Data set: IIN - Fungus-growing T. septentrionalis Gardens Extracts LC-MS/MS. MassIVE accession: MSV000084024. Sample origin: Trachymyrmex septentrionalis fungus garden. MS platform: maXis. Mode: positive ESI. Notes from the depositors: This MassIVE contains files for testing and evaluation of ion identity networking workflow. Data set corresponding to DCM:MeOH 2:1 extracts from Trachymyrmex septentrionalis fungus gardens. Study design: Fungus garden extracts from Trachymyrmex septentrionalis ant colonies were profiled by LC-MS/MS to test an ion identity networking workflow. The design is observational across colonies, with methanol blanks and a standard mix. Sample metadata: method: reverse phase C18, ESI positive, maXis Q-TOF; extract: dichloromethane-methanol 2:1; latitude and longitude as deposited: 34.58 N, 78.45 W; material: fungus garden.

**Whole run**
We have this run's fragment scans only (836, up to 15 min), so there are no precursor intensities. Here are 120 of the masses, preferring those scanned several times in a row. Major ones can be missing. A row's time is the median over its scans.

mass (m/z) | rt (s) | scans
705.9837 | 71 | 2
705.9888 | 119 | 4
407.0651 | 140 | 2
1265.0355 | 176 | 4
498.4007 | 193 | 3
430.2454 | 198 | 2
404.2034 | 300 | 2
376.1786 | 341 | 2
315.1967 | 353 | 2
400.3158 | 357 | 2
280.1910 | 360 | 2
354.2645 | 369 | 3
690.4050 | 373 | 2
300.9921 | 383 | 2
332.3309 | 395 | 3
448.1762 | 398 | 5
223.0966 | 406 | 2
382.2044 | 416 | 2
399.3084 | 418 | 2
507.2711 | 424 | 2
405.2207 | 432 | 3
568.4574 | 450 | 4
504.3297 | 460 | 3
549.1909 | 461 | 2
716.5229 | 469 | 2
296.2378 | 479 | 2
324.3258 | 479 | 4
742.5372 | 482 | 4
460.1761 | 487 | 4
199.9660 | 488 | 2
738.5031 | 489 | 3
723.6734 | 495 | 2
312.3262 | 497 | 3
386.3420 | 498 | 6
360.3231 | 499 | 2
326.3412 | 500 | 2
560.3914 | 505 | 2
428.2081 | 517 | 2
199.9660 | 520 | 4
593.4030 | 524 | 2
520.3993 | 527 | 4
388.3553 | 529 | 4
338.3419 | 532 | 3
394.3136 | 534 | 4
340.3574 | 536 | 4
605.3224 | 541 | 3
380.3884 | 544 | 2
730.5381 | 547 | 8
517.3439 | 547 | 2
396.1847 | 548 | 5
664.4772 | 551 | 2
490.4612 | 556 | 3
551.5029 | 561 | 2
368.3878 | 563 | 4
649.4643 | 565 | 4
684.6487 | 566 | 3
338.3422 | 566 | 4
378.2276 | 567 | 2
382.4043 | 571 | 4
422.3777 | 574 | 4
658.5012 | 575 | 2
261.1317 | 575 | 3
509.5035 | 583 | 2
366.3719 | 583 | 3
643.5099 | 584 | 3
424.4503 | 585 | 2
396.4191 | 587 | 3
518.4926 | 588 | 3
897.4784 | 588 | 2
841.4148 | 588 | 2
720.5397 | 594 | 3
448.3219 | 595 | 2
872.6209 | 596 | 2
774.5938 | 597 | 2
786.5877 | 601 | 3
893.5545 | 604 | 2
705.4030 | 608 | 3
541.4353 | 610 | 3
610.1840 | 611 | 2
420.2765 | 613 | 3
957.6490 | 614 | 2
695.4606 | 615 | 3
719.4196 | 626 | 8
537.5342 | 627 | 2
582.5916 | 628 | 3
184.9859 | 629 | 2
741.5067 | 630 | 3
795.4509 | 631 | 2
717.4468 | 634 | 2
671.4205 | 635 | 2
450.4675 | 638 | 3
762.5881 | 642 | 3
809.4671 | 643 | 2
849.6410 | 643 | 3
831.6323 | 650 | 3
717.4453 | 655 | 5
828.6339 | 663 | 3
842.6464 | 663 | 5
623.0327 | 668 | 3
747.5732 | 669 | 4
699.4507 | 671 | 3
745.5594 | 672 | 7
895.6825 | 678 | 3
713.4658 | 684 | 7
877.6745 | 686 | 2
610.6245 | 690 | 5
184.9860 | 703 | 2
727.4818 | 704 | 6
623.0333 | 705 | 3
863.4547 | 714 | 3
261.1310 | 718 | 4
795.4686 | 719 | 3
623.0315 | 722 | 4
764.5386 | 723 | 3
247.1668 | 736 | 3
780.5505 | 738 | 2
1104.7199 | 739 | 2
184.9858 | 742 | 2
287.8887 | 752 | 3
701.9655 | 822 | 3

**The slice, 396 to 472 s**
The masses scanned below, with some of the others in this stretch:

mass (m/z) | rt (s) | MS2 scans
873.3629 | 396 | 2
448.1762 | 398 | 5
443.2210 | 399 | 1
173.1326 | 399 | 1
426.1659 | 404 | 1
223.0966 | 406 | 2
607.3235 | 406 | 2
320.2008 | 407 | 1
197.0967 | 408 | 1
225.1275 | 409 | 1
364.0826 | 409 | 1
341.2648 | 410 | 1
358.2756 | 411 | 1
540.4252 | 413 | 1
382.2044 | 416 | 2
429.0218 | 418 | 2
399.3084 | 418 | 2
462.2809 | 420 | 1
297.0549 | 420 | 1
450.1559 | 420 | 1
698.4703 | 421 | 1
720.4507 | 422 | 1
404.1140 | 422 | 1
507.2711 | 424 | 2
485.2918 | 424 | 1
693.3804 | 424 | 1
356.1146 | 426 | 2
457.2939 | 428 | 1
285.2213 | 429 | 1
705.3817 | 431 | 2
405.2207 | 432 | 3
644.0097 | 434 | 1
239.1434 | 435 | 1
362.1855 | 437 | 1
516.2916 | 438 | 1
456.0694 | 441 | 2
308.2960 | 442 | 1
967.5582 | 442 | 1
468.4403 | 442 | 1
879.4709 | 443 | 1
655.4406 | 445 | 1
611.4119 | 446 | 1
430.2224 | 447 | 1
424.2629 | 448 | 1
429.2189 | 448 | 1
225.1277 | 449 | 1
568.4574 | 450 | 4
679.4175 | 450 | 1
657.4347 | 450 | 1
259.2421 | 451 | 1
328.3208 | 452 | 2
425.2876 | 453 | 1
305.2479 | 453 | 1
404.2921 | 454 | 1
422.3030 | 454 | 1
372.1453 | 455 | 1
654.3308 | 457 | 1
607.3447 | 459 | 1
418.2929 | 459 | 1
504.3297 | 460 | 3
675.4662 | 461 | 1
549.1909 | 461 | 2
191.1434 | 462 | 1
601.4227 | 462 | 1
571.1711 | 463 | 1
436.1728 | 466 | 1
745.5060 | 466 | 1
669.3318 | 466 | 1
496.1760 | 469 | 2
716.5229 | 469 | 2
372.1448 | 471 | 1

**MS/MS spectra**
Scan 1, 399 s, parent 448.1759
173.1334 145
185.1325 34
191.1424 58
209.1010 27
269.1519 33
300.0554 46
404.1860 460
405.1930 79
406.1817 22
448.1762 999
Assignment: Precursor loses CO2 to 404.1860. Low-mass fragments fit 173.1334 C13H17+.

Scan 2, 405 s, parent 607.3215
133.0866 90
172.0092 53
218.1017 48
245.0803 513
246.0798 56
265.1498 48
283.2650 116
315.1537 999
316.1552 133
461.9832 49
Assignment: The ion is C34H48NaO8+. A better scan would help confirm this.

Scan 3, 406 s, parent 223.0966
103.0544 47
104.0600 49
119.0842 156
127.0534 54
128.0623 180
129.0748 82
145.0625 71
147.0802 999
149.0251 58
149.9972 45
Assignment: Likely formula C12H14O4 ([M+H]+, ion C12H15O4+).

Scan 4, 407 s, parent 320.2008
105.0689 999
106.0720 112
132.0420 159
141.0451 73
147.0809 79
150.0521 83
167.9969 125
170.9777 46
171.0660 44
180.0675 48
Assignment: Tentative composition C22H26NO+. A better scan would help confirm this.

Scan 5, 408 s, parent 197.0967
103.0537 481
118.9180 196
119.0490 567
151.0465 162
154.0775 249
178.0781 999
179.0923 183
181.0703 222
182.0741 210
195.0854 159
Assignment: Precursor loses C6H6 to 119.0490. Likely formula C14H12O ([M+H]+, ion C14H13O+).
Possible structures for C14H12O [M+H]+ (probability):
0.38 stilben-4-ol, Oc1ccc(C=Cc2ccccc2)cc1
0.04 6-(1-phenylethylidene)cyclohexa-2,4-dien-1-one, CC(=C1C=CC=CC1=O)c1ccccc1
0.58 other

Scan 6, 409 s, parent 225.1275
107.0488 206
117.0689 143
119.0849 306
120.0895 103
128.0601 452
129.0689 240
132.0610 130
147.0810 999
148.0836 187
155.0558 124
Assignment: Precursor loses C6H6 to 147.0810. Tentative composition C16H17O+. This spectrum alone may not be enough to confirm it.

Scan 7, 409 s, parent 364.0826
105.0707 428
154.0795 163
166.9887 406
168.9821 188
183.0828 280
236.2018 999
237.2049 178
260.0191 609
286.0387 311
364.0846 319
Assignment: Low-mass fragments fit 105.0707 C8H9+.

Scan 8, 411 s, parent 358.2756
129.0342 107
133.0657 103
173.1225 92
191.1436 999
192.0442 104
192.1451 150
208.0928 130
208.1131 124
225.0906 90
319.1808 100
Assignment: Tentative composition C23H36NO2+. A better scan would help confirm this.

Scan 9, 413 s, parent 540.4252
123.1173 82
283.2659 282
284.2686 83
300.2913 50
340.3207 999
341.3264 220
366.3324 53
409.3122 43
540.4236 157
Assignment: Likely formula C31H57NO6 ([M+H]+, ion C31H58NO6+).
Possible structures for C31H57NO6 [M+H]+ (probability):
0.23 CCCCCCCCCCCCCCCC(=O)OCCN1C(C)(C)CC(OC(=O)CCC(=O)O)CC1(C)C (in silico)
0.77 other

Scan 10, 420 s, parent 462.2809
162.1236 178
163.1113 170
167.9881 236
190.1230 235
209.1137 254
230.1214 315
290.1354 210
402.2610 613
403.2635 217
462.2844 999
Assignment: Precursor loses C2H4O2 to 402.2610.

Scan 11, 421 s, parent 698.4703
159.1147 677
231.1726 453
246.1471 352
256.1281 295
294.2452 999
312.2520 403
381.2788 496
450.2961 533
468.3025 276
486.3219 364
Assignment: Tentatively the lipid PE 31:1 (C36H70NO8P, [M+Na]+). Another ion of the same compound would help confirm this.

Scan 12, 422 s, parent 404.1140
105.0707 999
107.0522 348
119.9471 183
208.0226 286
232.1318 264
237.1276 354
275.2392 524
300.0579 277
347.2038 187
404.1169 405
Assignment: Low-mass fragments fit 105.0707 C8H9+.

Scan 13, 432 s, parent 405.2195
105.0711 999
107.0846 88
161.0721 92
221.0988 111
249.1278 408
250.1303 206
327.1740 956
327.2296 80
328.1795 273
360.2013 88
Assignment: Precursor loses C6H6 to 327.1740. Low-mass fragments fit 105.0711 C8H9+. Ranked ion formulas (unconfirmed): C22H33N2O3S+, score 0.18.

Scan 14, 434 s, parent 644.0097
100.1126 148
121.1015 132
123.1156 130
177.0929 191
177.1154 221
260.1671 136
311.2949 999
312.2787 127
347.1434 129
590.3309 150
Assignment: Low-mass fragments fit 121.1015 C9H13+, 100.1126 C6H14N+.

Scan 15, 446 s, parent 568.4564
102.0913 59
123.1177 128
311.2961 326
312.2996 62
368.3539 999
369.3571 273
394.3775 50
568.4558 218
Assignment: Likely formula C33H61NO6 ([M+H]+, ion C33H62NO6+).
Possible structures for C33H61NO6 [M+H]+ (probability):
0.21 CCCCCCCCCCCCCCCCCC(=O)OCCN1C(C)(C)CC(OC(=O)CCC(=O)O)CC1(C)C (in silico)
0.79 other

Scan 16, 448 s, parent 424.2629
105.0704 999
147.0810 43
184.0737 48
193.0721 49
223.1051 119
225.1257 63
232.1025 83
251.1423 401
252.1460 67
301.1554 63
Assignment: The ion is C30H34NO+. A better scan would help confirm this.
Possible structures for C30H30O [M+NH4]+ (probability):
0.20 2,4,5-tris(1-phenylethyl)phenol, CC(c1ccccc1)c1cc(C(C)c2ccccc2)c(C(C)c2ccccc2)cc1O
0.12 2,3,6-tris(1-phenylethyl)phenol, CC(c1ccccc1)c1ccc(C(C)c2ccccc2)c(C(C)c2ccccc2)c1O
0.08 2,4,6-tris(1-phenylethyl)phenol, CC(c1ccccc1)c1cc(C(C)c2ccccc2)c(O)c(C(C)c2ccccc2)c1
0.05 2,3,5-tris(1-phenylethyl)phenol, CC(c1ccccc1)c1cc(O)c(C(C)c2ccccc2)c(C(C)c2ccccc2)c1
0.04 3,4,5-tris(1-phenylethyl)phenol, CC(c1ccccc1)c1cc(O)cc(C(C)c2ccccc2)c1C(C)c1ccccc1
0.51 other

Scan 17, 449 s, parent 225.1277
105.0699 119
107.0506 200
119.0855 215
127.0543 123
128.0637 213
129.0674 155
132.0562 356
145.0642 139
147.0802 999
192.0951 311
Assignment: Precursor loses C6H6 to 147.0802. Tentative composition C16H17O+.
Possible structures for C16H16O [M+H]+ (probability):
0.07 2,6-dimethyl-4-[(E)-2-phenylethenyl]phenol, Cc1cc(C=Cc2ccccc2)cc(C)c1O
0.05 2,4-diphenyloxolane, c1ccc(C2COC(c3ccccc3)C2)cc1
0.88 other

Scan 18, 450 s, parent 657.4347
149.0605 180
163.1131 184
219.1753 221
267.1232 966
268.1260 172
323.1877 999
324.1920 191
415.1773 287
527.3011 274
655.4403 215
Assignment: [M+H]+ of C39H60O8; best candidate, uncertain: CC(C)(C)c1cc(CCC(=O)OCC(CO)(CO)COC(=O)CCc2cc(C(C)(C)C)c(O)c(C(C)(C)C)c2)cc(C(C)(C)C)c1O.
Possible structures for C39H60O8 [M+H]+ (probability):
0.61 CC(C)(C)c1cc(CCC(=O)OCC(CO)(CO)COC(=O)CCc2cc(C(C)(C)C)c(O)c(C(C)(C)C)c2)cc(C(C)(C)C)c1O
0.07 CC(C)(C)c1cc(CCC(=O)OCC(C)(COC(=O)CCc2cc(C(C)(C)C)c(O)c(C(C)(C)C)c2)C(O)O)cc(C(C)(C)C)c1O
0.32 other

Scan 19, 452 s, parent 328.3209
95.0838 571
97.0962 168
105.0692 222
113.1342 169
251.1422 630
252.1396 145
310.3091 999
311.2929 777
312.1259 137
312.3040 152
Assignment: [M+H]+ of C20H41NO2: NAE 18:0, CCCCCCCCCCCCCCCCCC(=O)NCCO, or an isomer much like it.
Possible structures for C20H41NO2 [M+H]+ (probability):
0.43 NAE 18:0, CCCCCCCCCCCCCCCCCC(=O)NCCO
0.57 other

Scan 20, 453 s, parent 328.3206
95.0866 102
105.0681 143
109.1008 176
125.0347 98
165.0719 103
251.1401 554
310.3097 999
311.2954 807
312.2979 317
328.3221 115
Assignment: Precursor loses NH3 to 311.2954, H2O to 310.3097. The ion is C20H42NO2+. A better scan would help confirm this.

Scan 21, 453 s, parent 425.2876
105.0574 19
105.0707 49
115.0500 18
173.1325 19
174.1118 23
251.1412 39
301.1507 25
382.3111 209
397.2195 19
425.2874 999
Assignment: Low-mass fragments fit 173.1325 C13H17+, 105.0707 C8H9+.

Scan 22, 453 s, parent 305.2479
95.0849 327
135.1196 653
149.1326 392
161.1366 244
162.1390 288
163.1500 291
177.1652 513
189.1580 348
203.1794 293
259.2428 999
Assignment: Precursor loses CH2O2 to 259.2428. The ion is C20H33O2+. Much of the strong signal is not assigned to this ion.

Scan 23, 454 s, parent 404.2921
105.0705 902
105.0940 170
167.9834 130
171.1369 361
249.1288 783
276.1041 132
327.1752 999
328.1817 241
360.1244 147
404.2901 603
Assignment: Tentative composition C26H39NNaO+. Another ion of the same compound would help confirm this. Much of the strong signal is not assigned to this ion.

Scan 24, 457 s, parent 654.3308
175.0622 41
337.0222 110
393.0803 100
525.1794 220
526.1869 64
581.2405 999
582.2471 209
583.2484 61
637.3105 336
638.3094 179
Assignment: Tentative composition C33H54NO8P2+. This spectrum alone may not be enough to confirm it.
Possible structures for C33H50O8P2 [M+NH4]+ (probability):
0.34 CC(C)(C)c1ccc(OP2(=O)OCC3(CO2)COP(=O)(Oc2ccc(C(C)(C)C)cc2C(C)(C)C)OC3)c(C(C)(C)C)c1
0.66 other

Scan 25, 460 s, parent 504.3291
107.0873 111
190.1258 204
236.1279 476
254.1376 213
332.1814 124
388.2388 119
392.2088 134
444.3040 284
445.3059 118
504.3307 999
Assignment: Likely formula C27H47NO6 ([M+Na]+, ion C27H47NNaO6+). A better scan would help confirm this.

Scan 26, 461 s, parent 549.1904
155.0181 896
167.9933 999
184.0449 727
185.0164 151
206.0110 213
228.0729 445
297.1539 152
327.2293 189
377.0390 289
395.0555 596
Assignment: Likely formula C27H36N2O4S3 ([M+H]+, ion C27H37N2O4S3+). A better scan would help confirm this.

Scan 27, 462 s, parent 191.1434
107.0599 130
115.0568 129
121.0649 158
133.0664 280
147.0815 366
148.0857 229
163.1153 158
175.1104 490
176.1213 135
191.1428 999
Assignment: Likely formula C13H18O ([M+H]+, ion C13H19O+).

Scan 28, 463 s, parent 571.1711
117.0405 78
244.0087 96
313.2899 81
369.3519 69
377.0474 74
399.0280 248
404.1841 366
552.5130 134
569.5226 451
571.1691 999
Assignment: Comes out with scan 26, and the two masses fit one molecule, C27H36N2O4S3, as [M+H]+ there and [M+Na]+ here. So this ion is probably C27H36N2NaO4S3+.

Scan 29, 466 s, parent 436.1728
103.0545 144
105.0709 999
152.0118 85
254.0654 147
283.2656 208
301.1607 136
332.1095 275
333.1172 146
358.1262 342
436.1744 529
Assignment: Precursor loses C6H6 to 358.1262. Low-mass fragments fit 105.0709 C8H9+, 103.0545 C8H7+.

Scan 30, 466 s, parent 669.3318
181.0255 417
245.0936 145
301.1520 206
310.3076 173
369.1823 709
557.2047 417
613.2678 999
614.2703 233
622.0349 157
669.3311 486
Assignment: Precursor loses C4H8 to 613.2678. Ranked ion formulas (unconfirmed): C41H46N2NaO5+, score 0.11.

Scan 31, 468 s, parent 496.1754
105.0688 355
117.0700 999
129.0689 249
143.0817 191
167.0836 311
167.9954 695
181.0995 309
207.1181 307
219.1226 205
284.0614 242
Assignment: Low-mass fragments fit 117.0700 C9H9+.

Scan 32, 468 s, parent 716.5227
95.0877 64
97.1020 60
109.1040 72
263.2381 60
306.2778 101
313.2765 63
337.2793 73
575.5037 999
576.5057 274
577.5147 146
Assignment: Lipid: PE 34:2 (C39H74NO8P, [M+H]+).

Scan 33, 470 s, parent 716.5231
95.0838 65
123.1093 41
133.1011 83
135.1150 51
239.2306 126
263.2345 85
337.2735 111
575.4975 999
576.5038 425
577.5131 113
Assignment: [M+H]+ of PE 34:2, C39H74NO8P (rule-based lipid annotation). Only the total of carbons and double bonds is known.

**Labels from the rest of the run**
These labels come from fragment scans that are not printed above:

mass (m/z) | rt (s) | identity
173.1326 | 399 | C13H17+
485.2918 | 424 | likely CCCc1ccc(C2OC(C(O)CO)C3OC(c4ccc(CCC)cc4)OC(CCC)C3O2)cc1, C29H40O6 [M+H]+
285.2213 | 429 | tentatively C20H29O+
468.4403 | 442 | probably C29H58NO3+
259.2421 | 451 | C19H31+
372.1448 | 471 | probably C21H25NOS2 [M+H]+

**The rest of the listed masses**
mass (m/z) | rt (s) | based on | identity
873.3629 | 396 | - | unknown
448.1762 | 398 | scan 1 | unknown
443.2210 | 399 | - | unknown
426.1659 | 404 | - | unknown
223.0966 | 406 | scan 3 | probably C12H14O4 [M+H]+
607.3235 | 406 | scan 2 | probably C34H48NaO8+
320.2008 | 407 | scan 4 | tentatively C22H26NO+
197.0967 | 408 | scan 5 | probably C14H12O [M+H]+
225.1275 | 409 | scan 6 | tentatively C16H17O+
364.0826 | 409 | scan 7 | unknown
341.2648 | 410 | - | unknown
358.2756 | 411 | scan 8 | tentatively C23H36NO2+
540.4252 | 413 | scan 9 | probably C31H57NO6 [M+H]+
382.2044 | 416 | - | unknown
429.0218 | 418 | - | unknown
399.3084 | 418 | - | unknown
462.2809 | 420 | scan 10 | unknown
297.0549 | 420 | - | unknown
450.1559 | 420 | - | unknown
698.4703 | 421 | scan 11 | tentatively PE 31:1, C36H70NO8P [M+Na]+
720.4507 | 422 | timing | probably [M+2Na-H]+ of the molecule that gives 698.4703 (tentatively PE 31:1)
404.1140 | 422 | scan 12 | unknown
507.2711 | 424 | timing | probably [M+Na]+ of the molecule that gives 485.2918 (C29H40O6)
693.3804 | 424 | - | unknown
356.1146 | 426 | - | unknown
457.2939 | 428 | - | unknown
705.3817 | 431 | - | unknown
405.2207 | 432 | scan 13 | unknown
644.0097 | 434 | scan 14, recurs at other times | unknown (perhaps background, or a peak's tail)
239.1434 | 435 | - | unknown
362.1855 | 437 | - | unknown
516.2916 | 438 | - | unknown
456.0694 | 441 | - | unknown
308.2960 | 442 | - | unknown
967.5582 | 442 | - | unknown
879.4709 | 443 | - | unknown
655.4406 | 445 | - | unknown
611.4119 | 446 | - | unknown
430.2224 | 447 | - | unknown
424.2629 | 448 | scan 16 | probably C30H34NO+
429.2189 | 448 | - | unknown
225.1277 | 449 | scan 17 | tentatively C16H17O+
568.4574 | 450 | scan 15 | probably C33H61NO6 [M+H]+
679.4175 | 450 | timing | probably [M+Na]+ of the molecule that gives 657.4347 (C39H60O8), usually a lab contaminant
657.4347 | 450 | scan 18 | tentatively CC(C)(C)c1cc(CCC(=O)OCC(CO)(CO)COC(=O)CCc2cc(C(C)(C)C)c(O)c(C(C)(C)C)c2)cc(C(C)(C)C)c1O, C39H60O8 [M+H]+, usually a lab contaminant
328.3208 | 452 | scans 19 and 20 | NAE 18:0 or an isomer, C20H41NO2 [M+H]+
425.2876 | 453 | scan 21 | unknown
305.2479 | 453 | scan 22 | probably C20H33O2+ (the spectrum may be mixed)
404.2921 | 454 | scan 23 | tentatively C26H39NNaO+ (the spectrum may be mixed)
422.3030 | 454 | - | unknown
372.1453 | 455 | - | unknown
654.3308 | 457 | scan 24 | tentatively C33H54NO8P2+
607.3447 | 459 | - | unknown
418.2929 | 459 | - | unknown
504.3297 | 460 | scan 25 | probably C27H47NO6 [M+Na]+
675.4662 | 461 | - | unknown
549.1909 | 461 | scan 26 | probably C27H36N2O4S3 [M+H]+
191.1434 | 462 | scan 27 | probably C13H18O [M+H]+
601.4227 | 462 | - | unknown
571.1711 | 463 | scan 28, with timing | probably [M+Na]+ of the molecule that gives 549.1909 (C27H36N2O4S3)
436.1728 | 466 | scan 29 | unknown
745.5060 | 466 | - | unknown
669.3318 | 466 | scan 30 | unknown
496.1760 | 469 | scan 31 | unknown
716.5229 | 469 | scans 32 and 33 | PE 34:2, C39H74NO8P [M+H]+

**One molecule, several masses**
- At 421 s, 2 masses probably come from one molecule, tentatively PE 31:1 (C36H70NO8P): 698.4703 [M+Na]+ and 720.4507 [M+2Na-H]+.
- At 424 s, 2 masses probably come from one molecule, likely CCCc1ccc(C2OC(C(O)CO)C3OC(c4ccc(CCC)cc4)OC(CCC)C3O2)cc1 (C29H40O6): 485.2918 [M+H]+ and 507.2711 [M+Na]+.
- At 450 s, 2 masses probably come from one molecule, tentatively CC(C)(C)c1cc(CCC(=O)OCC(CO)(CO)COC(=O)CCc2cc(C(C)(C)C)c(O)c(C(C)(C)C)c2)cc(C(C)(C)C)c1O (C39H60O8), usually a lab contaminant: 657.4347 [M+H]+ and 679.4175 [M+Na]+.
- At 461 s, 2 masses probably come from one molecule, C27H36N2O4S3: 549.1909 [M+H]+ and 571.1711 [M+Na]+.